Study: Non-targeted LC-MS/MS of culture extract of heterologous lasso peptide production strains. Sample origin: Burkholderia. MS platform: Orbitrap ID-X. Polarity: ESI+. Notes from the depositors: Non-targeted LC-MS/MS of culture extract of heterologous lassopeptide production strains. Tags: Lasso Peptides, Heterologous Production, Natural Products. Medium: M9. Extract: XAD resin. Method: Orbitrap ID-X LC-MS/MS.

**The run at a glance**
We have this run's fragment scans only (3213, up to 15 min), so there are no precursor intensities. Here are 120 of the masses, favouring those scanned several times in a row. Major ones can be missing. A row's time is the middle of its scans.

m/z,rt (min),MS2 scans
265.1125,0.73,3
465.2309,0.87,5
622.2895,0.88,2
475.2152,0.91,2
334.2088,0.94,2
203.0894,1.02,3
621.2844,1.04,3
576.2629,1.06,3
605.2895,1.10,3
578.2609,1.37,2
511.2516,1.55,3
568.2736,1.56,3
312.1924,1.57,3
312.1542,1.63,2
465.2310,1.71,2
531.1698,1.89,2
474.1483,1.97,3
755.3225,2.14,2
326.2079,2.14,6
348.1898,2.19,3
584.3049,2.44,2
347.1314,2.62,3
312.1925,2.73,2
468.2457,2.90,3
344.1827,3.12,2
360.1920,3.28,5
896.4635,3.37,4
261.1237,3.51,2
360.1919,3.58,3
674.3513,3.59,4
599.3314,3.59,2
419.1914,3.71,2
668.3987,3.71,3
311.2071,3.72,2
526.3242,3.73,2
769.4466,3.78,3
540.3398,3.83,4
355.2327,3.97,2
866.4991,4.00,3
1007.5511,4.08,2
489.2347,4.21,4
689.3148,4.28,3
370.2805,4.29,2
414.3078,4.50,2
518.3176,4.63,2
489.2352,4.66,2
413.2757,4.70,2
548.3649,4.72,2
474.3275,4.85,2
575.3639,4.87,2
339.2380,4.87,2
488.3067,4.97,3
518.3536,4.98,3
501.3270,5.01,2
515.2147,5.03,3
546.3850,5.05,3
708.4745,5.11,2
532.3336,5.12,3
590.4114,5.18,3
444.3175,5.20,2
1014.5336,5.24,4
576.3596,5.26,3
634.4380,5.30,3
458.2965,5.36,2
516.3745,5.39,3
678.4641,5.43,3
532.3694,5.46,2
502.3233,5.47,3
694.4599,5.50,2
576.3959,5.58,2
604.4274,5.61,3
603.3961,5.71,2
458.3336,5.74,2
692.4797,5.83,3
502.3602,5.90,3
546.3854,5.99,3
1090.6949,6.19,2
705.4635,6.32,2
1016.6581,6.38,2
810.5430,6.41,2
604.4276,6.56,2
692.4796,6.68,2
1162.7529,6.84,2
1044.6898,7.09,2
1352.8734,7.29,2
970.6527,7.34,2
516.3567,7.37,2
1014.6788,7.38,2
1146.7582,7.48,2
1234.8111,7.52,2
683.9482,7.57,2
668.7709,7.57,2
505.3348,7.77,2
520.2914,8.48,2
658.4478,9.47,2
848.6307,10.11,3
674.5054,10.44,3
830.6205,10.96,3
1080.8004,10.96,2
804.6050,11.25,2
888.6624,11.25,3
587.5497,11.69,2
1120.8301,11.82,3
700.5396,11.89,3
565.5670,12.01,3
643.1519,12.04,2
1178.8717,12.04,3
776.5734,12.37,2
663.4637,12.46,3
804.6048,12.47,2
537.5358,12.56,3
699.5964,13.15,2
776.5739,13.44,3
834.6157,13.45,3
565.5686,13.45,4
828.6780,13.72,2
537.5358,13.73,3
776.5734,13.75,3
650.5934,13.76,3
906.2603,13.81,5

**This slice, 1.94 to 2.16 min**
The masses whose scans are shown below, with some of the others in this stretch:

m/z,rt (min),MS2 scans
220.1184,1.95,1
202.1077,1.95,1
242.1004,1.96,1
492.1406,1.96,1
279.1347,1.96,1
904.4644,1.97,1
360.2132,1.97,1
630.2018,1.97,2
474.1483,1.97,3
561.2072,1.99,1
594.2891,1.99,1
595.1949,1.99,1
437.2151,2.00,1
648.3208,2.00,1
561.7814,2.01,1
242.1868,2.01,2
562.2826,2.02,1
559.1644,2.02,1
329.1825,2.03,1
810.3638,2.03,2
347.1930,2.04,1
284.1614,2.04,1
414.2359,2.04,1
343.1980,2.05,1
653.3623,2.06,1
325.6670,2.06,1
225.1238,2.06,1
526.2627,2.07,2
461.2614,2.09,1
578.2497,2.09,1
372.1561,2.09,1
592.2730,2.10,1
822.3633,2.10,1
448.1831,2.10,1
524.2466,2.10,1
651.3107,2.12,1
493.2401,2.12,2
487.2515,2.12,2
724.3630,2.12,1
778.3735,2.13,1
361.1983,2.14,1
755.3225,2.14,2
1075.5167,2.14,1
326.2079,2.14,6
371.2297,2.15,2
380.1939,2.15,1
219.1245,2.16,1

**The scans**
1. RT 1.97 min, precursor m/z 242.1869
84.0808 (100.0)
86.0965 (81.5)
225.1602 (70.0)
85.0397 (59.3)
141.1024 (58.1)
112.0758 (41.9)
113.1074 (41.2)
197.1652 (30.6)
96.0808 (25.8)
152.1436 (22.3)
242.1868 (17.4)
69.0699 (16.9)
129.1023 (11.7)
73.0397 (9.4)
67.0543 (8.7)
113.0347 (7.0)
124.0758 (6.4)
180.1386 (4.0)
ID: Fragments: 225.1602 C12H21N2O2+, 141.1024 C7H13N2O+, 112.0758 C6H10NO+, 86.0965 C5H12N+, 85.0397 C3H5N2O+, 84.0808 C5H10N+. Likely formula C12H23N3O2 ([M+H]+, ion C12H24N3O2+).
Structure candidates for C12H23N3O2 [M+H]+, most likely first:
- 3-(4-aminobutyl)-6-(2-methylpropyl)piperazine-2,5-dione, CC(C)CC1NC(=O)C(CCCCN)NC1=O: 0.34
- 3-(4-aminobutyl)-6-[(2S)-butan-2-yl]piperazine-2,5-dione, CCC(C)C1NC(=O)C(CCCCN)NC1=O (in silico): 0.12
- something else: 0.54

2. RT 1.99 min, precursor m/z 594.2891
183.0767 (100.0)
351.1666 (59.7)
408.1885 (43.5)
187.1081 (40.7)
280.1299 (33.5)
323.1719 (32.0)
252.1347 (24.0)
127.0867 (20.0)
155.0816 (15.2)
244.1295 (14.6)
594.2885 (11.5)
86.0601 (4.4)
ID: Assigned product ions: 408.1885 C18H26N5O6+, 351.1666 C16H23N4O5+, 187.1081 C8H15N2O3+, 183.0767 C8H11N2O3+. Likely formula C26H39N7O9 ([M+H]+, ion C26H40N7O9+). Likely class: Polypeptides.

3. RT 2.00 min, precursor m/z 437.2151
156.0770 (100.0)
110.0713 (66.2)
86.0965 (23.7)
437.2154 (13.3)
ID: Composition C19H29N6O6+; not identified further. Likely class: Polypeptides.

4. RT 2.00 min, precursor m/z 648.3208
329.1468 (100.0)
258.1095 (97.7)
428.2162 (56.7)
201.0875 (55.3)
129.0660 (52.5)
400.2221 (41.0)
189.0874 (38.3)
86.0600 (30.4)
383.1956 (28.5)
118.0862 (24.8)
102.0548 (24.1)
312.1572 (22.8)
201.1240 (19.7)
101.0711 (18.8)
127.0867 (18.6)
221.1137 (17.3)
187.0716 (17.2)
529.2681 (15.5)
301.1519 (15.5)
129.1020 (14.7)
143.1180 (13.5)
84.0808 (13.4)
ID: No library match. No formula scored well. By mass alone: 129.0660 C5H9N2O2+, 118.0862 C5H12NO2+, 102.0548 C4H8NO2+, 101.0711 C4H9N2O+, 86.0600 C4H8NO+.

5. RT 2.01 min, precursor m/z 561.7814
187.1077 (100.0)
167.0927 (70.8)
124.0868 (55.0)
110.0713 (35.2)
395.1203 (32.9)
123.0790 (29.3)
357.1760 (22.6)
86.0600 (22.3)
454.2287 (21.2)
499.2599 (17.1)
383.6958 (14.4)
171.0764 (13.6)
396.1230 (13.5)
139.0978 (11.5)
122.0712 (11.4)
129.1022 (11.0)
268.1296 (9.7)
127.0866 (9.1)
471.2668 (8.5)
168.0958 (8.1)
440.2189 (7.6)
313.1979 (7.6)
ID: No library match. No formula scored well. By mass alone: 171.0764 C7H11N2O3+, 167.0927 C7H11N4O+, 124.0868 C6H10N3+, 110.0713 C5H8N3+, 86.0600 C4H8NO+. Often a marker: 110.0713 (histidine immonium); isomers are possible.

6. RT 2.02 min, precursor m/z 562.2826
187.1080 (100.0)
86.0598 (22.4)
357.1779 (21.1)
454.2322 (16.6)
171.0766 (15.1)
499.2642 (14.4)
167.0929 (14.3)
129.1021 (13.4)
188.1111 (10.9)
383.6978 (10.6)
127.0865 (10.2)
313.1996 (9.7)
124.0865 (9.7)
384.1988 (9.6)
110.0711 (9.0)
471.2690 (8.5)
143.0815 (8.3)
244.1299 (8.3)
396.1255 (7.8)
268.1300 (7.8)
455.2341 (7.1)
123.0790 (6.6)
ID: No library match. No formula scored well. By mass alone: 171.0766 C7H11N2O3+, 167.0929 C7H11N4O+, 129.1021 C6H13N2O+, 127.0865 C6H11N2O+, 86.0598 C4H8NO+.

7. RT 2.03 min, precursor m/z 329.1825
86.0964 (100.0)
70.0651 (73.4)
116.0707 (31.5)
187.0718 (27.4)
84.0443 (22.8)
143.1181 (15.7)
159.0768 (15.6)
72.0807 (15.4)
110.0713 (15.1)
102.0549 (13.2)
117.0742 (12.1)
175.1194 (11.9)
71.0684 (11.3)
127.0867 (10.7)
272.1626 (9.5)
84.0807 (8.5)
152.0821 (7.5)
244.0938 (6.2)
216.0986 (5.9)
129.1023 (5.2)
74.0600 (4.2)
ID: Fragments: 86.0964 C5H12N+, 70.0651 C4H8N+. Likely formula C14H24N4O5 ([M+H]+, ion C14H25N4O5+).
Structure candidates for C14H24N4O5 [M+H]+, most likely first:
- CC(C)CC(NC(=O)CNC(N)=O)C(=O)N1CCCC1C(=O)O (in silico): 0.10
- CC(C)CC(NC(N)=O)C(=O)N1CCCC1C(=O)NCC(=O)O (in silico): 0.04
- something else: 0.86

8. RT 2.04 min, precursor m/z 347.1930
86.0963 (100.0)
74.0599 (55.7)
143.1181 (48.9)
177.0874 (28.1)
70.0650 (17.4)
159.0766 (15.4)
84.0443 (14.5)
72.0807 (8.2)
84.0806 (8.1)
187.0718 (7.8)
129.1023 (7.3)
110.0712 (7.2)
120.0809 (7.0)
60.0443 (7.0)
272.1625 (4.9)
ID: Assigned ions: 143.1181 C7H15N2O+, 86.0963 C5H12N+, 74.0599 C3H8NO+. Likely formula C14H26N4O6 ([M+H]+, ion C14H27N4O6+). Likely class: Polypeptides.

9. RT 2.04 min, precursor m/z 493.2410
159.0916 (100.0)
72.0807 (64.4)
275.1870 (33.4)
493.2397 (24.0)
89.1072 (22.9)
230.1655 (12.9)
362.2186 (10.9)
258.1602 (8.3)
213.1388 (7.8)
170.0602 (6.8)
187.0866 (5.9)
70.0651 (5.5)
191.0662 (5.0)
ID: Likely formula C20H34N6O7 ([M+Na]+, ion C20H34N6NaO7+). Another ion of the same compound would help confirm this.

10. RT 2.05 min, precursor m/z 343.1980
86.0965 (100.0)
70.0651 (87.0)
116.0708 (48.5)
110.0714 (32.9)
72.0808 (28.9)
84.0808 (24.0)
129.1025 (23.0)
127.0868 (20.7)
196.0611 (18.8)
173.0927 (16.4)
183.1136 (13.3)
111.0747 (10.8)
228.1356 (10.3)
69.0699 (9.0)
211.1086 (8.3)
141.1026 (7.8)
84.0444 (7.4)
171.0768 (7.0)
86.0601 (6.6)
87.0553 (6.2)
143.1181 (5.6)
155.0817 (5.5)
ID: Peaks explained: 116.0708 C5H10NO2+, 110.0714 C5H8N3+, 86.0965 C5H12N+, 84.0808 C5H10N+, 72.0808 C4H10N+, 70.0651 C4H8N+. Tentatively Leu-Asn-Pro, CC(C)CC(N)C(=O)NC(CC(N)=O)C(=O)N1CCCC1C(=O)O or a related isomer (C15H26N4O5, [M+H]+).
Structure candidates for C15H26N4O5 [M+H]+, most likely first:
- Leu-Asn-Pro, CC(C)CC(N)C(=O)NC(CC(N)=O)C(=O)N1CCCC1C(=O)O: 0.38
- Ile-Asn-Pro, CCC(C)C(N)C(=O)NC(CC(N)=O)C(=O)N1CCCC1C(=O)O: 0.07
- something else: 0.55

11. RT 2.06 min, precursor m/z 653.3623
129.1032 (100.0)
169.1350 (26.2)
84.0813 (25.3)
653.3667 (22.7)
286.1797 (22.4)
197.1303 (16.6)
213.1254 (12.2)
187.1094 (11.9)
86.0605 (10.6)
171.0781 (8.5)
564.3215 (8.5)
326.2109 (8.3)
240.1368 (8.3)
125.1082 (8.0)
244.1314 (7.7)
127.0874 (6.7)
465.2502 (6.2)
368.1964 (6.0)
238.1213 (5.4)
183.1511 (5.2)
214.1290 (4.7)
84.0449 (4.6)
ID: Fragments: 286.1797 C18H24NO2+, 129.1032 C6H13N2O+, 84.0813 C5H10N+. Likely formula C29H48N8O9 ([M+H]+, ion C29H49N8O9+). Likely class: Polypeptides.
Structure candidates for C29H48N8O9 [M+H]+, most likely first:
- CC(NC(=O)C(NC(=O)C1CCCN1C(=O)C(CCCCN)NC(=O)C(CCC(N)=O)NC(=O)C1CCC(=O)N1)C(C)C)C(=O)O (in silico): 0.10
- something else: 0.90

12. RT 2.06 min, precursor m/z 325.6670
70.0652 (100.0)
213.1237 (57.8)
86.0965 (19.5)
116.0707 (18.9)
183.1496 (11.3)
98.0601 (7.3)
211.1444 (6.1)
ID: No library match. No formula scored well. By mass alone: 116.0707 C5H10NO2+, 98.0601 C5H8NO+, 86.0965 C5H12N+, 70.0652 C4H8N+. Often a marker: 86.0965 (leucine or isoleucine immonium), 70.0652 (proline immonium); isomers are possible.

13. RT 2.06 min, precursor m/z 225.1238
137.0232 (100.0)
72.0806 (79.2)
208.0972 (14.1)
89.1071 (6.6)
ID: Peaks explained: 208.0972 C11H14NO3+, 137.0232 C7H5O3+, 72.0806 C4H10N+. Composition C11H17N2O3+; not identified further. Likely class: Benzene and substituted derivatives.

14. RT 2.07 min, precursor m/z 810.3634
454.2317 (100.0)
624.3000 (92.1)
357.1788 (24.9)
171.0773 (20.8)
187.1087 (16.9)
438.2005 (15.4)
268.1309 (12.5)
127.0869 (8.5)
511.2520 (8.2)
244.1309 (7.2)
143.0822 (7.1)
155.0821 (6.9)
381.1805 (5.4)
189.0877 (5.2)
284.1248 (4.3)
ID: Assigned product ions: 454.2317 C21H28N9O3+, 357.1788 C16H21N8O2+, 171.0773 C7H11N2O3+. Likely formula C34H51N9O14 ([M+H]+, ion C34H52N9O14+).
Structure candidates for C34H51N9O14 [M+H]+, most likely first:
- CC(NC(=O)C1CCCN1C(=O)CNC(=O)C1CC(O)CN1C(=O)C1CCCN1C(=O)CNC(=O)C1CC(O)CN1C(=O)C(CCC(=O)O)NC(=O)CN)C(=O)O (in silico): 0.14
- something else: 0.86

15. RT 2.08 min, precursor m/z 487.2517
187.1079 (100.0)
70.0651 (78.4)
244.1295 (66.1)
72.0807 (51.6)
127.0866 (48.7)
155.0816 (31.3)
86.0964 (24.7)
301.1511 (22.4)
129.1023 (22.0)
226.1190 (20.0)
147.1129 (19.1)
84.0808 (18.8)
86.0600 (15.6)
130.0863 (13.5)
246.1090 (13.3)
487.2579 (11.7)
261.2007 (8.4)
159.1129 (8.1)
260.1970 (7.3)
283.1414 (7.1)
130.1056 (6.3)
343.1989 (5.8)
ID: Tentative composition C20H35N6O8+. This scan alone may not settle the call.

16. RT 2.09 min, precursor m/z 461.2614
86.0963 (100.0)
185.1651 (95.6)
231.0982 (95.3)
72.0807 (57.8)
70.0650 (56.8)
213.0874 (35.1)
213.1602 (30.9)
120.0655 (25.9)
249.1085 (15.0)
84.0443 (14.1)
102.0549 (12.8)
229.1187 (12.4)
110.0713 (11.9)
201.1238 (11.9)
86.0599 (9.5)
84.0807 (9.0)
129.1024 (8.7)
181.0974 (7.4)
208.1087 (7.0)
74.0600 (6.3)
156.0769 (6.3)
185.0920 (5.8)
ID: Likely formula C20H36N4O8 ([M+H]+, ion C20H37N4O8+).

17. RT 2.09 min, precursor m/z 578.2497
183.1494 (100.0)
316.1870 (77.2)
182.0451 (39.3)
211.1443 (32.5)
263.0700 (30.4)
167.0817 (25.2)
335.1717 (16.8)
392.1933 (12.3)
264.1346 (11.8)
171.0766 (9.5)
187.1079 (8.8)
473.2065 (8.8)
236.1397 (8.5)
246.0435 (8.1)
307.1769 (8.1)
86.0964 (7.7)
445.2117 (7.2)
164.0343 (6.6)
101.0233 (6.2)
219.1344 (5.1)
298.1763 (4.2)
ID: Fragment formulas: 316.1870 C14H26N3O5+, 211.1443 C11H19N2O2+, 183.1494 C10H19N2O+, 182.0451 C8H8NO4+. Likely formula C23H39N5O10S ([M+H]+, ion C23H40N5O10S+). Likely class: Polypeptides.
Structure candidates for C23H39N5O10S [M+H]+, most likely first:
- CCC(C)C(NC(=O)C1CCCN1C(=O)C(CCS(C)=O)NC(=O)C(N)CC(=O)O)C(=O)NC(CO)C(=O)O (in silico): 0.17
- CC(C)CC(NC(=O)C1CCCN1C(=O)C(CCS(C)=O)NC(=O)C(N)CC(=O)O)C(=O)NC(CO)C(=O)O (in silico): 0.03
- something else: 0.80

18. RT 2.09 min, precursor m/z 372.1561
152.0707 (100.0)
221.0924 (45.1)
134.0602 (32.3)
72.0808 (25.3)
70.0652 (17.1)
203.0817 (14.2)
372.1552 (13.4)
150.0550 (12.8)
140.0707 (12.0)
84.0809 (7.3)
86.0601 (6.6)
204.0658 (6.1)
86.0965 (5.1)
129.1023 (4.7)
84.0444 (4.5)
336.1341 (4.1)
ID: Fragment formulas: 221.0924 C11H13N2O3+, 152.0707 C8H10NO2+. Likely formula C19H21N3O5 ([M+H]+, ion C19H22N3O5+).

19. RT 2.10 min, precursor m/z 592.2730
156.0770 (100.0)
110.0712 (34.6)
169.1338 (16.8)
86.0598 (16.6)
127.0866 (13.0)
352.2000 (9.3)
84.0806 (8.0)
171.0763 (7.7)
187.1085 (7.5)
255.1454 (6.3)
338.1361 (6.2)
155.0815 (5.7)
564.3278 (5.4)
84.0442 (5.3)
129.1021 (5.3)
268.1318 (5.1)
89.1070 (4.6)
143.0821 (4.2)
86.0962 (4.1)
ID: Assigned ions: 169.1338 C9H17N2O+, 156.0770 C6H10N3O2+, 110.0712 C5H8N3+, 86.0598 C4H8NO+. Likely formula C26H37N7O9 ([M+H]+, ion C26H38N7O9+). Likely class: Polypeptides.
Structure candidates for C26H37N7O9 [M+H]+, most likely first:
- CC(C)C(NC(=O)C1CCCN1C(=O)C(CCC(=O)O)NC(=O)C1CCC(=O)N1)C(=O)NC(Cc1cnc[nH]1)C(=O)O (in silico): 0.17
- something else: 0.83

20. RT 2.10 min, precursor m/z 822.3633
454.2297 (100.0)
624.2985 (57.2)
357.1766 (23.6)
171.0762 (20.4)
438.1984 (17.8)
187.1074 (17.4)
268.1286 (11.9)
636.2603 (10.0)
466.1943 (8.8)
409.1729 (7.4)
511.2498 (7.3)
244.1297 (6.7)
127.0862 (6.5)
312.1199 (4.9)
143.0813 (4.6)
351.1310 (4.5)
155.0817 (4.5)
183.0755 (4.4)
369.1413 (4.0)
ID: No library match. No formula scored well. By mass alone: 171.0762 C7H11N2O3+, 127.0862 C6H11N2O+.

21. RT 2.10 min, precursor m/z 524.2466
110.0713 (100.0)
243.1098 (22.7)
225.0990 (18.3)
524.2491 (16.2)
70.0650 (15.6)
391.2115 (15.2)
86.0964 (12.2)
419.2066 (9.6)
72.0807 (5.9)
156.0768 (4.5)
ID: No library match. No formula scored well. By mass alone: 110.0713 C5H8N3+, 86.0964 C5H12N+, 72.0807 C4H10N+, 70.0650 C4H8N+. Often a marker: 110.0713 (histidine immonium), 70.0650 (proline immonium); isomers are possible.

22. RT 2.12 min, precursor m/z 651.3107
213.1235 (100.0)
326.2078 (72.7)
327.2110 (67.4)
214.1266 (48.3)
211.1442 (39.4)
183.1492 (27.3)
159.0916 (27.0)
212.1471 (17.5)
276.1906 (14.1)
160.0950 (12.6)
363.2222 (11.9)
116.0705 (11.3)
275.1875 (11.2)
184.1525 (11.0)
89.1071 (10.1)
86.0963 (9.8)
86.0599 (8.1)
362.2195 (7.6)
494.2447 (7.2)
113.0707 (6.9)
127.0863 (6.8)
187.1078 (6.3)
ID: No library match. No formula scored well. By mass alone: 159.0916 C10H11N2+, 116.0705 C5H10NO2+, 89.1071 C4H13N2+, 86.0963 C5H12N+, 86.0599 C4H8NO+. Often a marker: 159.0916 (tryptophan immonium); isomers are possible.

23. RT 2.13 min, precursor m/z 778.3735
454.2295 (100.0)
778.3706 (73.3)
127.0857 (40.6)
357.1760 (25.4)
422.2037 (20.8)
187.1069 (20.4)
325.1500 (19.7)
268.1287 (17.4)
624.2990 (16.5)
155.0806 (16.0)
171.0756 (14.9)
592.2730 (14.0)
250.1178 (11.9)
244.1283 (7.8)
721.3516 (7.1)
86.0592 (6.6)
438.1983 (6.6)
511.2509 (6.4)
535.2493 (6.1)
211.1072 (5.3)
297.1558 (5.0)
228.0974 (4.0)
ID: Assigned ions: 624.2990 C27H42N7O10+, 592.2730 C26H38N7O9+, 268.1287 C12H18N3O4+, 187.1069 C8H15N2O3+, 171.0756 C7H11N2O3+, 127.0857 C6H11N2O+. Likely formula C34H51N9O12 ([M+H]+, ion C34H52N9O12+). Likely class: Polypeptides.
Structure candidates for C34H51N9O12 [M+H]+, most likely first:
- CC(NC(=O)C1CCCN1C(=O)CNC(=O)C1CC(O)CN1C(=O)C1CCCN1C(=O)CNC(=O)C1CC(O)CN1C(=O)C1CCCN1C(=O)CN)C(=O)O (in silico): 0.18
- something else: 0.82

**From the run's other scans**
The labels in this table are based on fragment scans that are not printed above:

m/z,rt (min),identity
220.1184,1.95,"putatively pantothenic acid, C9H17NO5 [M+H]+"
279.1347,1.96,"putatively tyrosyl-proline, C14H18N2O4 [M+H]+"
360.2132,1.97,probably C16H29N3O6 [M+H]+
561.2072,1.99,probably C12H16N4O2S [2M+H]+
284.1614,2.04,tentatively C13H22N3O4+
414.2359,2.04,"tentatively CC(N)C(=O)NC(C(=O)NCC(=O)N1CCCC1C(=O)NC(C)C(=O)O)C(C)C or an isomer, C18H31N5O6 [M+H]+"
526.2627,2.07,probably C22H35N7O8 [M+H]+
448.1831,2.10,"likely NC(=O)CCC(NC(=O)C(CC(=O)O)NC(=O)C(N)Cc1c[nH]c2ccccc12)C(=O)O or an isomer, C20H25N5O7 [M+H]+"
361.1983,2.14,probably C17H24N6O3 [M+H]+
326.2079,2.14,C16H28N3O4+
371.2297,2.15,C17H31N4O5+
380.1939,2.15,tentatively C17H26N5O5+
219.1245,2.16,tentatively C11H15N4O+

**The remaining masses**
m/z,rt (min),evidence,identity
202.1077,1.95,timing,probably [M+H-H2O]+ of the molecule that gives 220.1184 (putatively pantothenic acid)
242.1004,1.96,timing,probably [M+Na]+ of the molecule that gives 220.1184 (putatively pantothenic acid)
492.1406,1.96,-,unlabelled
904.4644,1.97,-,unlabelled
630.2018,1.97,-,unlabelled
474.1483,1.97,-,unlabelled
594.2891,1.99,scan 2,probably C26H39N7O9 [M+H]+
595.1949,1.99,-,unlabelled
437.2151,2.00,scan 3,C19H29N6O6+
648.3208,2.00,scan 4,unlabelled
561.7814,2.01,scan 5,unlabelled
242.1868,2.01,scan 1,probably C12H23N3O2 [M+H]+
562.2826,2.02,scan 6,unlabelled
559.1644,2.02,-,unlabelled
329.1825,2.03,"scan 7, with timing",probably [M+H-H2O]+ of the molecule that gives 347.1930 (C14H26N4O6)
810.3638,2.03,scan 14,probably C34H51N9O14 [M+H]+
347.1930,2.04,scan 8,probably C14H26N4O6 [M+H]+
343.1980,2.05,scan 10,"tentatively Leu-Asn-Pro or an isomer, C15H26N4O5 [M+H]+"
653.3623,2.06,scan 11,probably C29H48N8O9 [M+H]+
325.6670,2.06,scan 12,unlabelled
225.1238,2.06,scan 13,C11H17N2O3+
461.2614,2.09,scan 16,probably C20H36N4O8 [M+H]+
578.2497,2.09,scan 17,probably C23H39N5O10S [M+H]+
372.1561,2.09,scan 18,probably C19H21N3O5 [M+H]+
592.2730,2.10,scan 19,probably C26H37N7O9 [M+H]+
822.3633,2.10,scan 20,unlabelled
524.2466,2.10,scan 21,unlabelled
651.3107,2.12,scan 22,unlabelled
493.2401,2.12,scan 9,probably C20H34N6O7 [M+Na]+
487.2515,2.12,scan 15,tentatively C20H35N6O8+
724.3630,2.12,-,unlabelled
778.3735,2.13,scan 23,probably C34H51N9O12 [M+H]+
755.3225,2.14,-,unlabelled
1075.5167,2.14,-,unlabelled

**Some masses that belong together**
- At 1.95 min, 3 masses probably come from one molecule, putatively pantothenic acid (C9H17NO5): 220.1184 [M+H]+, 242.1004 [M+Na]+ and 202.1077 [M+H-H2O]+.
- At 2.04 min, 2 masses probably come from one molecule, C14H26N4O6: 347.1930 [M+H]+ and 329.1825 [M+H-H2O]+.